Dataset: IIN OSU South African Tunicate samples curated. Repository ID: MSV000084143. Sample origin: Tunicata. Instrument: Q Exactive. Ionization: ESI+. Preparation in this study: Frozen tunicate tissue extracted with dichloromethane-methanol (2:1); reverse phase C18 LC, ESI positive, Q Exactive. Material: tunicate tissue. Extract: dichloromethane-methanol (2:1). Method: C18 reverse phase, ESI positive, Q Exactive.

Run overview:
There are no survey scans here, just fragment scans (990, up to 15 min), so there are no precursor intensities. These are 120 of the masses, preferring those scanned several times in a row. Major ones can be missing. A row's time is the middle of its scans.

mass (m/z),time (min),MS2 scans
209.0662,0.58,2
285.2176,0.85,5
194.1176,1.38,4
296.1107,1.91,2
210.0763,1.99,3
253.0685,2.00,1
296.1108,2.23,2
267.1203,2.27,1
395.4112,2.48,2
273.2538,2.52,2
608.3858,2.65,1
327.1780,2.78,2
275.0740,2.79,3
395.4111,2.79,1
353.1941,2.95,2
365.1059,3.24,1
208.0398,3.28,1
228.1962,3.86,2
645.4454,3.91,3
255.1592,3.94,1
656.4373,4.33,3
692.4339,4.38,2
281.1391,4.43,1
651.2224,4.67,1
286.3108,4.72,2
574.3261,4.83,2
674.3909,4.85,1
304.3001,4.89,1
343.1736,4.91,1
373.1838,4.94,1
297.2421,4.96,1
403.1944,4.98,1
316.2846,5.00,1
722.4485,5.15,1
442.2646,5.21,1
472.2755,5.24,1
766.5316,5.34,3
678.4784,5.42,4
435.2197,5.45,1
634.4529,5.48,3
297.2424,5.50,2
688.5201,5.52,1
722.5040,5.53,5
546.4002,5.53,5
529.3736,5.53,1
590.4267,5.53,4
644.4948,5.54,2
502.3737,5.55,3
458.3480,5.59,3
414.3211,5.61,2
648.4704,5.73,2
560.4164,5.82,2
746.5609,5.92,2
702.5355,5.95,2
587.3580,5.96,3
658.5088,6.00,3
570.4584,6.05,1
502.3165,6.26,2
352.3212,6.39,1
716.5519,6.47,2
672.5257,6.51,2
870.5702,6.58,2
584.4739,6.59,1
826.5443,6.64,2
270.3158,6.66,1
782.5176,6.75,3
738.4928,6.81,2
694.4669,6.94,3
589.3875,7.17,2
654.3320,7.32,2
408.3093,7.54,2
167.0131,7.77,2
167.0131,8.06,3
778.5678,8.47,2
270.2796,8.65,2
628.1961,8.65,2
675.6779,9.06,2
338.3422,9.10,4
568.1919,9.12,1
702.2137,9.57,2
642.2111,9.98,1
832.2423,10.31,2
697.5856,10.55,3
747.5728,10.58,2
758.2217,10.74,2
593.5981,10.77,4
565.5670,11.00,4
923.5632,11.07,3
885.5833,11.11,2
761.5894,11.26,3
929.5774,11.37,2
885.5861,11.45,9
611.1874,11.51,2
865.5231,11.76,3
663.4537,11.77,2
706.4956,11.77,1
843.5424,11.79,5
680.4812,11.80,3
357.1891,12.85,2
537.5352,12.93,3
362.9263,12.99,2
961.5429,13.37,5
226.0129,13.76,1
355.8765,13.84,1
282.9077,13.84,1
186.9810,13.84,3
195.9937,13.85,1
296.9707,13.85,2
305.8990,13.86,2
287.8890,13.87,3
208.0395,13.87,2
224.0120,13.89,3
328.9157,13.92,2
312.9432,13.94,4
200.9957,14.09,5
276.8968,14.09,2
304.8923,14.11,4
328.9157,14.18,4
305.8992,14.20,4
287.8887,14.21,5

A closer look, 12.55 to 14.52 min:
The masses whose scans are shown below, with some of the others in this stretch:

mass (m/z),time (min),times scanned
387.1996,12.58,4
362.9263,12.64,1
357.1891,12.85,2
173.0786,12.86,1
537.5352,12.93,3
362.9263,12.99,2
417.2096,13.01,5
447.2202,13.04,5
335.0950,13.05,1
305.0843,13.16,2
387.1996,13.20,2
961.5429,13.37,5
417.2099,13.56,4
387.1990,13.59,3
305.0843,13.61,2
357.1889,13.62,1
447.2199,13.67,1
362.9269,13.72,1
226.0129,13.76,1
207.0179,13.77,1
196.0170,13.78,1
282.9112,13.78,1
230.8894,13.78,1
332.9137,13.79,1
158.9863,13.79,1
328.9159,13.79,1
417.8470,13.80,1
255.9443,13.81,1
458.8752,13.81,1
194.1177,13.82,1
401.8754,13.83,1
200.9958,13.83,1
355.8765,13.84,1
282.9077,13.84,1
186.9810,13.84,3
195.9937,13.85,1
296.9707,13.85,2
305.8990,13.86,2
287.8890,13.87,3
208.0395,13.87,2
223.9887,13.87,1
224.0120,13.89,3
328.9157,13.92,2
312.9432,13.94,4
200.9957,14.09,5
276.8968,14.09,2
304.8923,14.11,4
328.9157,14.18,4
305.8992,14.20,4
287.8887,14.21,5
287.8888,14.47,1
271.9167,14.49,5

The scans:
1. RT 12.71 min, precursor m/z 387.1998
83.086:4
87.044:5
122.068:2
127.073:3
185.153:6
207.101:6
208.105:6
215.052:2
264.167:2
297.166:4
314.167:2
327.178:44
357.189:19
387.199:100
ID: Tentative composition C17H32NaO8+. Estimated probability 0.70.
Annotated peaks: 83.086: C6H11+; 87.044: C4H7O2+; 127.073: C5H12NaO2+; 185.153: C11H21O2+; 207.101: C12H15O3+; 215.052: C7H12NaO6+; 297.166: C14H26NaO5+; 327.178: C15H28NaO6+; 357.189: C16H30NaO7+; 387.199: C17H32NaO8+ (precursor)

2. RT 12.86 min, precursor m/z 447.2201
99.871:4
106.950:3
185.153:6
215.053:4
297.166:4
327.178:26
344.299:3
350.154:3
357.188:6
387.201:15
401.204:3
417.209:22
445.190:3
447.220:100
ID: Mass differences fit CH2O to 417.209. Candidate ion formulas, none certain: C19H36NaO10+ 0.42.

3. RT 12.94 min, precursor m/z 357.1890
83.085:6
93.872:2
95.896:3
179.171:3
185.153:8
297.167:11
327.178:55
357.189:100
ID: Tentative composition C16H30NaO7+. Estimated probability 0.62.
Annotated peaks: 83.085: C6H11+; 185.153: C11H21O2+; 297.167: C14H26NaO5+; 327.178: C15H28NaO6+; 357.189: C16H30NaO7+ (precursor)

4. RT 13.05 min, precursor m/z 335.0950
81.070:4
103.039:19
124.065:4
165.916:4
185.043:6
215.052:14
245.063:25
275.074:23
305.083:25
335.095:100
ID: Ion C11H20NaO10+, likely [M+Na]+ of C11H20O10; structure open. Estimated probability 0.90.
Annotated peaks: 81.070: C6H9+; 103.039: C4H7O3+; 185.043: C6H10NaO5+; 215.052: C7H12NaO6+; 245.063: C8H14NaO7+; 275.074: C9H16NaO8+; 305.083: C10H18NaO9+; 335.095: C11H20NaO10+ (precursor)
Ranked candidates for C11H20O10 [M+Na]+: CC(=O)OCOCOCOCOCOCOCOC(C)=O, p=17%; none of these, p=83%

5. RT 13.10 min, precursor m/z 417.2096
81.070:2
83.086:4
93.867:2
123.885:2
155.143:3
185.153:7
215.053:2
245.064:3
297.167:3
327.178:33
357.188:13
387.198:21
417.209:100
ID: Mass differences fit CH2O to 387.198, C2H4O2 to 357.188. Candidate ion formulas, none certain: C24H33O4S+ 0.81. Under C24H33O4S+: fragments: 387.198 C23H31O3S+, 357.188 C22H29O2S+, 327.178 C21H27OS+, 297.167 C20H25S+, 245.064 C14H13O2S+, 215.053 C13H11OS+, 185.153 C11H21O2+, 155.143 C10H19O+, 83.086 C6H11+, 81.070 C6H9+.

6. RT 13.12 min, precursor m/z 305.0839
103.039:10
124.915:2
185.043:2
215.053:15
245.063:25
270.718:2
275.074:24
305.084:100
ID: Tentative composition C10H18NaO9+. Estimated probability 0.62.
Annotated peaks: 103.039: C4H7O3+; 185.043: C6H10NaO5+; 215.053: C7H12NaO6+; 245.063: C8H14NaO7+; 275.074: C9H16NaO8+; 305.084: C10H18NaO9+ (precursor)

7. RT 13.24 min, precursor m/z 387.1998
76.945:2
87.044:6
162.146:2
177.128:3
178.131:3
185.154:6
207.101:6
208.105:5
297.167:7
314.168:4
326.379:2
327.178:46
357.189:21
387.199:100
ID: Tentative composition C17H32NaO8+. Estimated probability 0.70.
Annotated peaks: 87.044: C4H7O2+; 177.128: C12H17O+; 185.154: C11H21O2+; 207.101: C12H15O3+; 297.167: C14H26NaO5+; 327.178: C15H28NaO6+; 357.189: C16H30NaO7+; 387.199: C17H32NaO8+ (precursor)

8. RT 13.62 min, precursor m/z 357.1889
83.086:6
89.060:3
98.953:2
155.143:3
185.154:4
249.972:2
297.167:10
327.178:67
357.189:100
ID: Tentative composition C16H30NaO7+. Estimated probability 0.62.
Annotated peaks: 83.086: C6H11+; 89.060: C4H9O2+; 155.143: C10H19O+; 185.154: C11H21O2+; 297.167: C14H26NaO5+; 327.178: C15H28NaO6+; 357.189: C16H30NaO7+ (precursor)

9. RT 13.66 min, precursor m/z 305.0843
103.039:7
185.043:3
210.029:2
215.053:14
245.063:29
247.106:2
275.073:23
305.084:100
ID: Tentative composition C10H18NaO9+. Estimated probability 0.62.
Annotated peaks: 103.039: C4H7O3+; 215.053: C7H12NaO6+; 245.063: C8H14NaO7+; 275.073: C9H16NaO8+; 305.084: C10H18NaO9+ (precursor)

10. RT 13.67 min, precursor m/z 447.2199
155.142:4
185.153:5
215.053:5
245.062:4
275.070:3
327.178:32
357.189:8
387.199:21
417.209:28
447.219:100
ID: Mass differences fit CH2O to 417.209, C2H4O2 to 387.199. Candidate ion formulas, none certain: C25H35O5S+ 0.63; C19H36NaO10+ 0.30. The first would be C25H34O5S as [M+H]+. Under C25H35O5S+: fragment formulas: 417.209 C24H33O4S+, 387.199 C23H31O3S+, 357.189 C22H29O2S+, 327.178 C21H27OS+, 245.062 C14H13O2S+, 215.053 C13H11OS+, 185.153 C11H21O2+, 155.142 C10H19O+.

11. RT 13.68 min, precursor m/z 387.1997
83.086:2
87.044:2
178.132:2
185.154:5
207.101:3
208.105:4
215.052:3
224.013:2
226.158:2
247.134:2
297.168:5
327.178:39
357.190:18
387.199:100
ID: Tentative composition C17H32NaO8+. Estimated probability 0.70.
Annotated peaks: 83.086: C6H11+; 87.044: C4H7O2+; 185.154: C11H21O2+; 207.101: C12H15O3+; 215.052: C7H12NaO6+; 297.168: C14H26NaO5+; 327.178: C15H28NaO6+; 357.190: C16H30NaO7+; 387.199: C17H32NaO8+ (precursor)

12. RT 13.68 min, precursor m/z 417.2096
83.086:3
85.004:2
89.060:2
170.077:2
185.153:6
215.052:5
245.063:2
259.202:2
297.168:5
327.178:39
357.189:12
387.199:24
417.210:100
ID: Mass differences fit CH2O to 387.199, C2H4O2 to 357.189. Fragments with one fitting formula: 89.060 C4H9O2+, 83.086 C6H11+. Candidate ion formulas, none certain: C18H34NaO9+ 0.46; C24H33O4S+ 0.40.

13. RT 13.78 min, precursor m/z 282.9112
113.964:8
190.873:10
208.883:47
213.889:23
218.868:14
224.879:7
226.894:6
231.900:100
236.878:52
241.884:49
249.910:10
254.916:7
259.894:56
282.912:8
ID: Reads as inorganic or metal-containing ion. Estimated probability 0.80.

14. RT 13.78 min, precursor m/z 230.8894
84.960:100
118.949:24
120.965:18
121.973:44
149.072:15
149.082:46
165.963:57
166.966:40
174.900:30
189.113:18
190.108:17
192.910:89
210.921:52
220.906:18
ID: Reads as inorganic or metal-containing ion. Estimated probability 0.65.

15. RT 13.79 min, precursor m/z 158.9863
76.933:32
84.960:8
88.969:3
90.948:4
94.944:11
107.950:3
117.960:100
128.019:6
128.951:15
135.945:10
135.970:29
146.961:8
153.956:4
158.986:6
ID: Reads as inorganic or metal-containing ion. Estimated probability 0.80.

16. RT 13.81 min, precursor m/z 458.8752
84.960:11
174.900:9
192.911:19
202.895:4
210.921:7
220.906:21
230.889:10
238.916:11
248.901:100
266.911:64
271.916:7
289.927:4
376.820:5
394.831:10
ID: Reads as inorganic or metal-containing ion. Estimated probability 0.80.

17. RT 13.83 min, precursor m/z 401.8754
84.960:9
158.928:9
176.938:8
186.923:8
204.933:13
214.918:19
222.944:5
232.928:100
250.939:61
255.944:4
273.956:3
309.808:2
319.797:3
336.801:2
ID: Reads as inorganic or metal-containing ion. Estimated probability 0.80.

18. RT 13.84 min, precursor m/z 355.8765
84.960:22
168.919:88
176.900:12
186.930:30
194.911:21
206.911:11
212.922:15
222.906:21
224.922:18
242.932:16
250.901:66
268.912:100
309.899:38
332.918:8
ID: Reads as inorganic or metal-containing ion. Estimated probability 0.80.

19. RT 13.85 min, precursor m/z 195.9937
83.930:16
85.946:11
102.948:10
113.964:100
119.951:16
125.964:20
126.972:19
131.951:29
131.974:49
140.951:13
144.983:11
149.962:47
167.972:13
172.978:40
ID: Reads as inorganic or metal-containing ion. Estimated probability 0.80.

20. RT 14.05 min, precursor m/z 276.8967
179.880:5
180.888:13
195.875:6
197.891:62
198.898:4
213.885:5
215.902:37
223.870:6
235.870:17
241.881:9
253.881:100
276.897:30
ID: Reads as inorganic or metal-containing ion. Estimated probability 0.80.

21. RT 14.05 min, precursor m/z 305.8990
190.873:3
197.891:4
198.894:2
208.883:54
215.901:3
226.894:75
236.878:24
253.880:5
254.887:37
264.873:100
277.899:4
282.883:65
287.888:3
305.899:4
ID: Reads as inorganic or metal-containing ion. Estimated probability 0.80.

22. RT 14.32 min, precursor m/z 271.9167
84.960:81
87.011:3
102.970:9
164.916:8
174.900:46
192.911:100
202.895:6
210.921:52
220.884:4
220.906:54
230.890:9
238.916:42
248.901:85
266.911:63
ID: Reads as inorganic or metal-containing ion. Estimated probability 0.80.

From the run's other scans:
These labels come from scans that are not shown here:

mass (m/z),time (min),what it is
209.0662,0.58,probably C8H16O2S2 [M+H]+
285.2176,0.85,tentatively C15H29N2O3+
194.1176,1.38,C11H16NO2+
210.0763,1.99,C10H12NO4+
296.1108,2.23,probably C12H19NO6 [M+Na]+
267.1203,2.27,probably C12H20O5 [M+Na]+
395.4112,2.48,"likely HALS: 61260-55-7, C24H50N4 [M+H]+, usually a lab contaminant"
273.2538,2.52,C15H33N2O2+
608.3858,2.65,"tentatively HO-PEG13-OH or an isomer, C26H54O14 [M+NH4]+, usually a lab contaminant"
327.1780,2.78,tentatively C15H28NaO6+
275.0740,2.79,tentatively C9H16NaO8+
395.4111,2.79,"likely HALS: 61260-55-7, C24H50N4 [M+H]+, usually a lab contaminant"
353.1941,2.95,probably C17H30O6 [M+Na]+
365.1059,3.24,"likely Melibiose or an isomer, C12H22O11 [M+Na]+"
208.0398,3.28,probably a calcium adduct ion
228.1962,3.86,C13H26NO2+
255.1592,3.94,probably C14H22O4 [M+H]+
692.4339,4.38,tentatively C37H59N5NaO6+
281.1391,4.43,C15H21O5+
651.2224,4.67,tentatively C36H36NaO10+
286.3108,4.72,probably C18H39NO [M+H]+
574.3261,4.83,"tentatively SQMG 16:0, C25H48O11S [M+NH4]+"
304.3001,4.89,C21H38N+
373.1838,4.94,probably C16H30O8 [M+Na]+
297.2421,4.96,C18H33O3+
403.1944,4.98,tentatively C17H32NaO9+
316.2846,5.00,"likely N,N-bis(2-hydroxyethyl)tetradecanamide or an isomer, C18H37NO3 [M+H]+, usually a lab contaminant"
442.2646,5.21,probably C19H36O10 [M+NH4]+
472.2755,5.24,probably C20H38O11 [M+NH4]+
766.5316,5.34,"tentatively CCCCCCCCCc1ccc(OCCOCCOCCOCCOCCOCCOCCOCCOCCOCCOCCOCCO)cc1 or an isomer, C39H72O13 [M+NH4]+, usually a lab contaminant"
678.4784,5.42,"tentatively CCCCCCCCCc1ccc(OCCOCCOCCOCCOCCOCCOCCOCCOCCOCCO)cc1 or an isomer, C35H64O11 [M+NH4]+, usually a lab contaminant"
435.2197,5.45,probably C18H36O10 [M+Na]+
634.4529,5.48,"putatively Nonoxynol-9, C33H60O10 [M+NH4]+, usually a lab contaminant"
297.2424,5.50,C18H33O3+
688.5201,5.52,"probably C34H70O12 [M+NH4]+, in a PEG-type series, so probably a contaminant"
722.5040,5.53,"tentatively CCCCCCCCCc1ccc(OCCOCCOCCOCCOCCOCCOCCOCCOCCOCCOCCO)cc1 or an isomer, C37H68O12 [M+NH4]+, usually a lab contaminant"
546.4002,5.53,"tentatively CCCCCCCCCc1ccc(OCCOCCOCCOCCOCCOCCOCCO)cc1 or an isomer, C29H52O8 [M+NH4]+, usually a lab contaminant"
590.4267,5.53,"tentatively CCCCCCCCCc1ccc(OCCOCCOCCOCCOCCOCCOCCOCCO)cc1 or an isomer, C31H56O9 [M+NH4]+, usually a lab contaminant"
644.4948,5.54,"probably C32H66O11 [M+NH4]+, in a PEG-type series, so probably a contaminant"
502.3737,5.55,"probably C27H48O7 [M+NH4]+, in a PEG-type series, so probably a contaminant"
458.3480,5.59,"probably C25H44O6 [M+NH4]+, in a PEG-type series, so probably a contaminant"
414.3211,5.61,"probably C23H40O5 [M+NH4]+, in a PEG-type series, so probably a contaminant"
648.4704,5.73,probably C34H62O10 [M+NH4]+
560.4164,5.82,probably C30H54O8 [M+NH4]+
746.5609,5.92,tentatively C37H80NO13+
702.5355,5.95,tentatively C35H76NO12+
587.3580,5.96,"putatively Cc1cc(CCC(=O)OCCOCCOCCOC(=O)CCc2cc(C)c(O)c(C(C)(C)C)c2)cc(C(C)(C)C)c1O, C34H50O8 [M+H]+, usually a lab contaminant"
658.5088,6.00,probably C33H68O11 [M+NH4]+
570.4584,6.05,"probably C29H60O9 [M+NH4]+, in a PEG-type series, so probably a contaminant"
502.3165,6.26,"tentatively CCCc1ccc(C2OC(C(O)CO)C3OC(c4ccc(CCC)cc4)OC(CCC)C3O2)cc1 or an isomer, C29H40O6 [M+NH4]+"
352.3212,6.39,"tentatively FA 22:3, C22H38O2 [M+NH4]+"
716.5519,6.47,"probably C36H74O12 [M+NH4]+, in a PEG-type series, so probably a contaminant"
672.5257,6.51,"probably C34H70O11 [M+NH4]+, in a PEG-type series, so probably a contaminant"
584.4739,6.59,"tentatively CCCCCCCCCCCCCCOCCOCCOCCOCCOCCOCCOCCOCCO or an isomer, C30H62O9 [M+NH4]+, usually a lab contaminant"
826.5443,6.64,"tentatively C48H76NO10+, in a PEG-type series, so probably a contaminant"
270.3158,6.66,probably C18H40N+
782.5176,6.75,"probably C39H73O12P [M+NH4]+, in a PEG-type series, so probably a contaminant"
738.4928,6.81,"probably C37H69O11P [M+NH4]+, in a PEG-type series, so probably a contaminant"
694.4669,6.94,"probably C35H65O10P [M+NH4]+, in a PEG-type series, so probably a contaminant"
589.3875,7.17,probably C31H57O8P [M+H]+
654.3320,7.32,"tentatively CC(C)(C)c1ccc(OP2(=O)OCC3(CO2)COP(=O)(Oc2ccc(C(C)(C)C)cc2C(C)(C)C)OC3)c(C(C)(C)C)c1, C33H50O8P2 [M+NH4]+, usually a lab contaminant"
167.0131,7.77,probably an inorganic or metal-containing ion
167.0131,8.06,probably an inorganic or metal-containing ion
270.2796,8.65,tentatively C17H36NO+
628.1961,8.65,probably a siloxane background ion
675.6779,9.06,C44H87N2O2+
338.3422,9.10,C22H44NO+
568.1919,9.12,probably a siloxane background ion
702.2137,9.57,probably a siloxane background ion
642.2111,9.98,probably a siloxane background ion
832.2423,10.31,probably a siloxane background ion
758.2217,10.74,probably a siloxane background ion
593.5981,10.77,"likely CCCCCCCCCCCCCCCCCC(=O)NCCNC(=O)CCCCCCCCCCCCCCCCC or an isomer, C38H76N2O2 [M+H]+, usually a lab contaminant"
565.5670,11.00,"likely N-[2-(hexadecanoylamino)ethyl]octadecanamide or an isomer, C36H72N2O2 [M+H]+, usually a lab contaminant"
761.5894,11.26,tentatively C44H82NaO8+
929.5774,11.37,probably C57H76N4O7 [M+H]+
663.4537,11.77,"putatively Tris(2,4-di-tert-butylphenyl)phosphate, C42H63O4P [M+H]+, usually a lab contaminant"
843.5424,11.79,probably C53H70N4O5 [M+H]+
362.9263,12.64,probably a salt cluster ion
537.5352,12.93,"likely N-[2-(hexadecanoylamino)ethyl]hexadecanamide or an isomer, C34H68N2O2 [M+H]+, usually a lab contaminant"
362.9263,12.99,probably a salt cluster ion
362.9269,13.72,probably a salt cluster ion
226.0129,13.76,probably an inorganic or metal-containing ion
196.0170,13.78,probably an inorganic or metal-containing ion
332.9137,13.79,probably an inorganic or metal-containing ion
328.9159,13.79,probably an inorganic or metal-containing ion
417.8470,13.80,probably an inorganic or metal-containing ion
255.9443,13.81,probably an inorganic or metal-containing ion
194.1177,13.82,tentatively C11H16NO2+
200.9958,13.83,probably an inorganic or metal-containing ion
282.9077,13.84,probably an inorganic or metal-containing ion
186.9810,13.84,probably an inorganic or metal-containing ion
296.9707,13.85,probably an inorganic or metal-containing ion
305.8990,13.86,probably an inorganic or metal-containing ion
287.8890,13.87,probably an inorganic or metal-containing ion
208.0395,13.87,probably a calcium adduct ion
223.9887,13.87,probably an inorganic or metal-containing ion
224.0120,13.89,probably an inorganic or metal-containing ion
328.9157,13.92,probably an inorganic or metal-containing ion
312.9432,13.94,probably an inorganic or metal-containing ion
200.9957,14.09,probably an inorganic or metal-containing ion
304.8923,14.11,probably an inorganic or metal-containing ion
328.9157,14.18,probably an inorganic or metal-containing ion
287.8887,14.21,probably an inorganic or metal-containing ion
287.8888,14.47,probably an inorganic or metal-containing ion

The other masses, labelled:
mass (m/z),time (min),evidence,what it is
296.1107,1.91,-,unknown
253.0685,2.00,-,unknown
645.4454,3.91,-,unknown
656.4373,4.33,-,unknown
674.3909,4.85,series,"probably a PEG-type polymer or detergent, in a series with steps of C2H4O"
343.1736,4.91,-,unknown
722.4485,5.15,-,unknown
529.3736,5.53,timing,"probably [M+H]+ of the molecule that gives 546.4002 (tentatively CCCCCCCCCc1ccc(OCCOCCOCCOCCOCCOCCOCCO)cc1 or an isomer), usually a lab contaminant"
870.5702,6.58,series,"probably a PEG-type polymer or detergent, in a series with steps of C2H4O"
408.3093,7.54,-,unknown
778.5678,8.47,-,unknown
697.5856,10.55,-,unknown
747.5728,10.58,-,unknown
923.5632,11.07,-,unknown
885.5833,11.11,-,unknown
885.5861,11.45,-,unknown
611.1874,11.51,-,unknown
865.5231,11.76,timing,probably [M+Na]+ of the molecule that gives 843.5424 (C53H70N4O5)
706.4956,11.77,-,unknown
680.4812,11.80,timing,"probably [M+NH4]+ of the molecule that gives 663.4537 (putatively Tris(2,4-di-tert-butylphenyl)phosphate), usually a lab contaminant"
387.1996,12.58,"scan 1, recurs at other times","tentatively C17H32NaO8+ (perhaps background, or a peak's tail)"
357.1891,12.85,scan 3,tentatively C16H30NaO7+
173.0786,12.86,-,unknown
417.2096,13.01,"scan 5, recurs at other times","unknown (perhaps background, or a peak's tail)"
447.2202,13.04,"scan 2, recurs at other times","unknown (perhaps background, or a peak's tail)"
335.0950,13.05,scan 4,probably C11H20O10 [M+Na]+
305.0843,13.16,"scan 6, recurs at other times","tentatively C10H18NaO9+ (perhaps background, or a peak's tail)"
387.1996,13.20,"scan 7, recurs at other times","tentatively C17H32NaO8+ (perhaps background, or a peak's tail)"
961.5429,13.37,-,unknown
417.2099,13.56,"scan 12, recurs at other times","unknown (perhaps background, or a peak's tail)"
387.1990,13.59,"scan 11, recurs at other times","tentatively C17H32NaO8+ (perhaps background, or a peak's tail)"
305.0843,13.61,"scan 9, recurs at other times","tentatively C10H18NaO9+ (perhaps background, or a peak's tail)"
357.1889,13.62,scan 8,tentatively C16H30NaO7+
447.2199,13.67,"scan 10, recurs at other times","unknown (perhaps background, or a peak's tail)"
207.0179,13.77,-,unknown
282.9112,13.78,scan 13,probably an inorganic or metal-containing ion
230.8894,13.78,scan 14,probably an inorganic or metal-containing ion
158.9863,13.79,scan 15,probably an inorganic or metal-containing ion
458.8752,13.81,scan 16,probably an inorganic or metal-containing ion
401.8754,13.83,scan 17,probably an inorganic or metal-containing ion
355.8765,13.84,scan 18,probably an inorganic or metal-containing ion
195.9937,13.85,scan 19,probably an inorganic or metal-containing ion
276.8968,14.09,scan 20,probably an inorganic or metal-containing ion
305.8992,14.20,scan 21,probably an inorganic or metal-containing ion
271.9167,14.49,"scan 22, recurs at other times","probably an inorganic or metal-containing ion (perhaps background, or a peak's tail)"

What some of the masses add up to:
- At 5.53 min, 2 masses probably come from one molecule, tentatively CCCCCCCCCc1ccc(OCCOCCOCCOCCOCCOCCOCCO)cc1 or an isomer (C29H52O8), usually a lab contaminant: 546.4002 [M+NH4]+ and 529.3736 [M+H]+.
- At 11.77 min, 2 masses probably come from one molecule, putatively Tris(2,4-di-tert-butylphenyl)phosphate (C42H63O4P), usually a lab contaminant: 663.4537 [M+H]+ and 680.4812 [M+NH4]+.
- At 11.79 min, 2 masses probably come from one molecule, C53H70N4O5: 843.5424 [M+H]+ and 865.5231 [M+Na]+.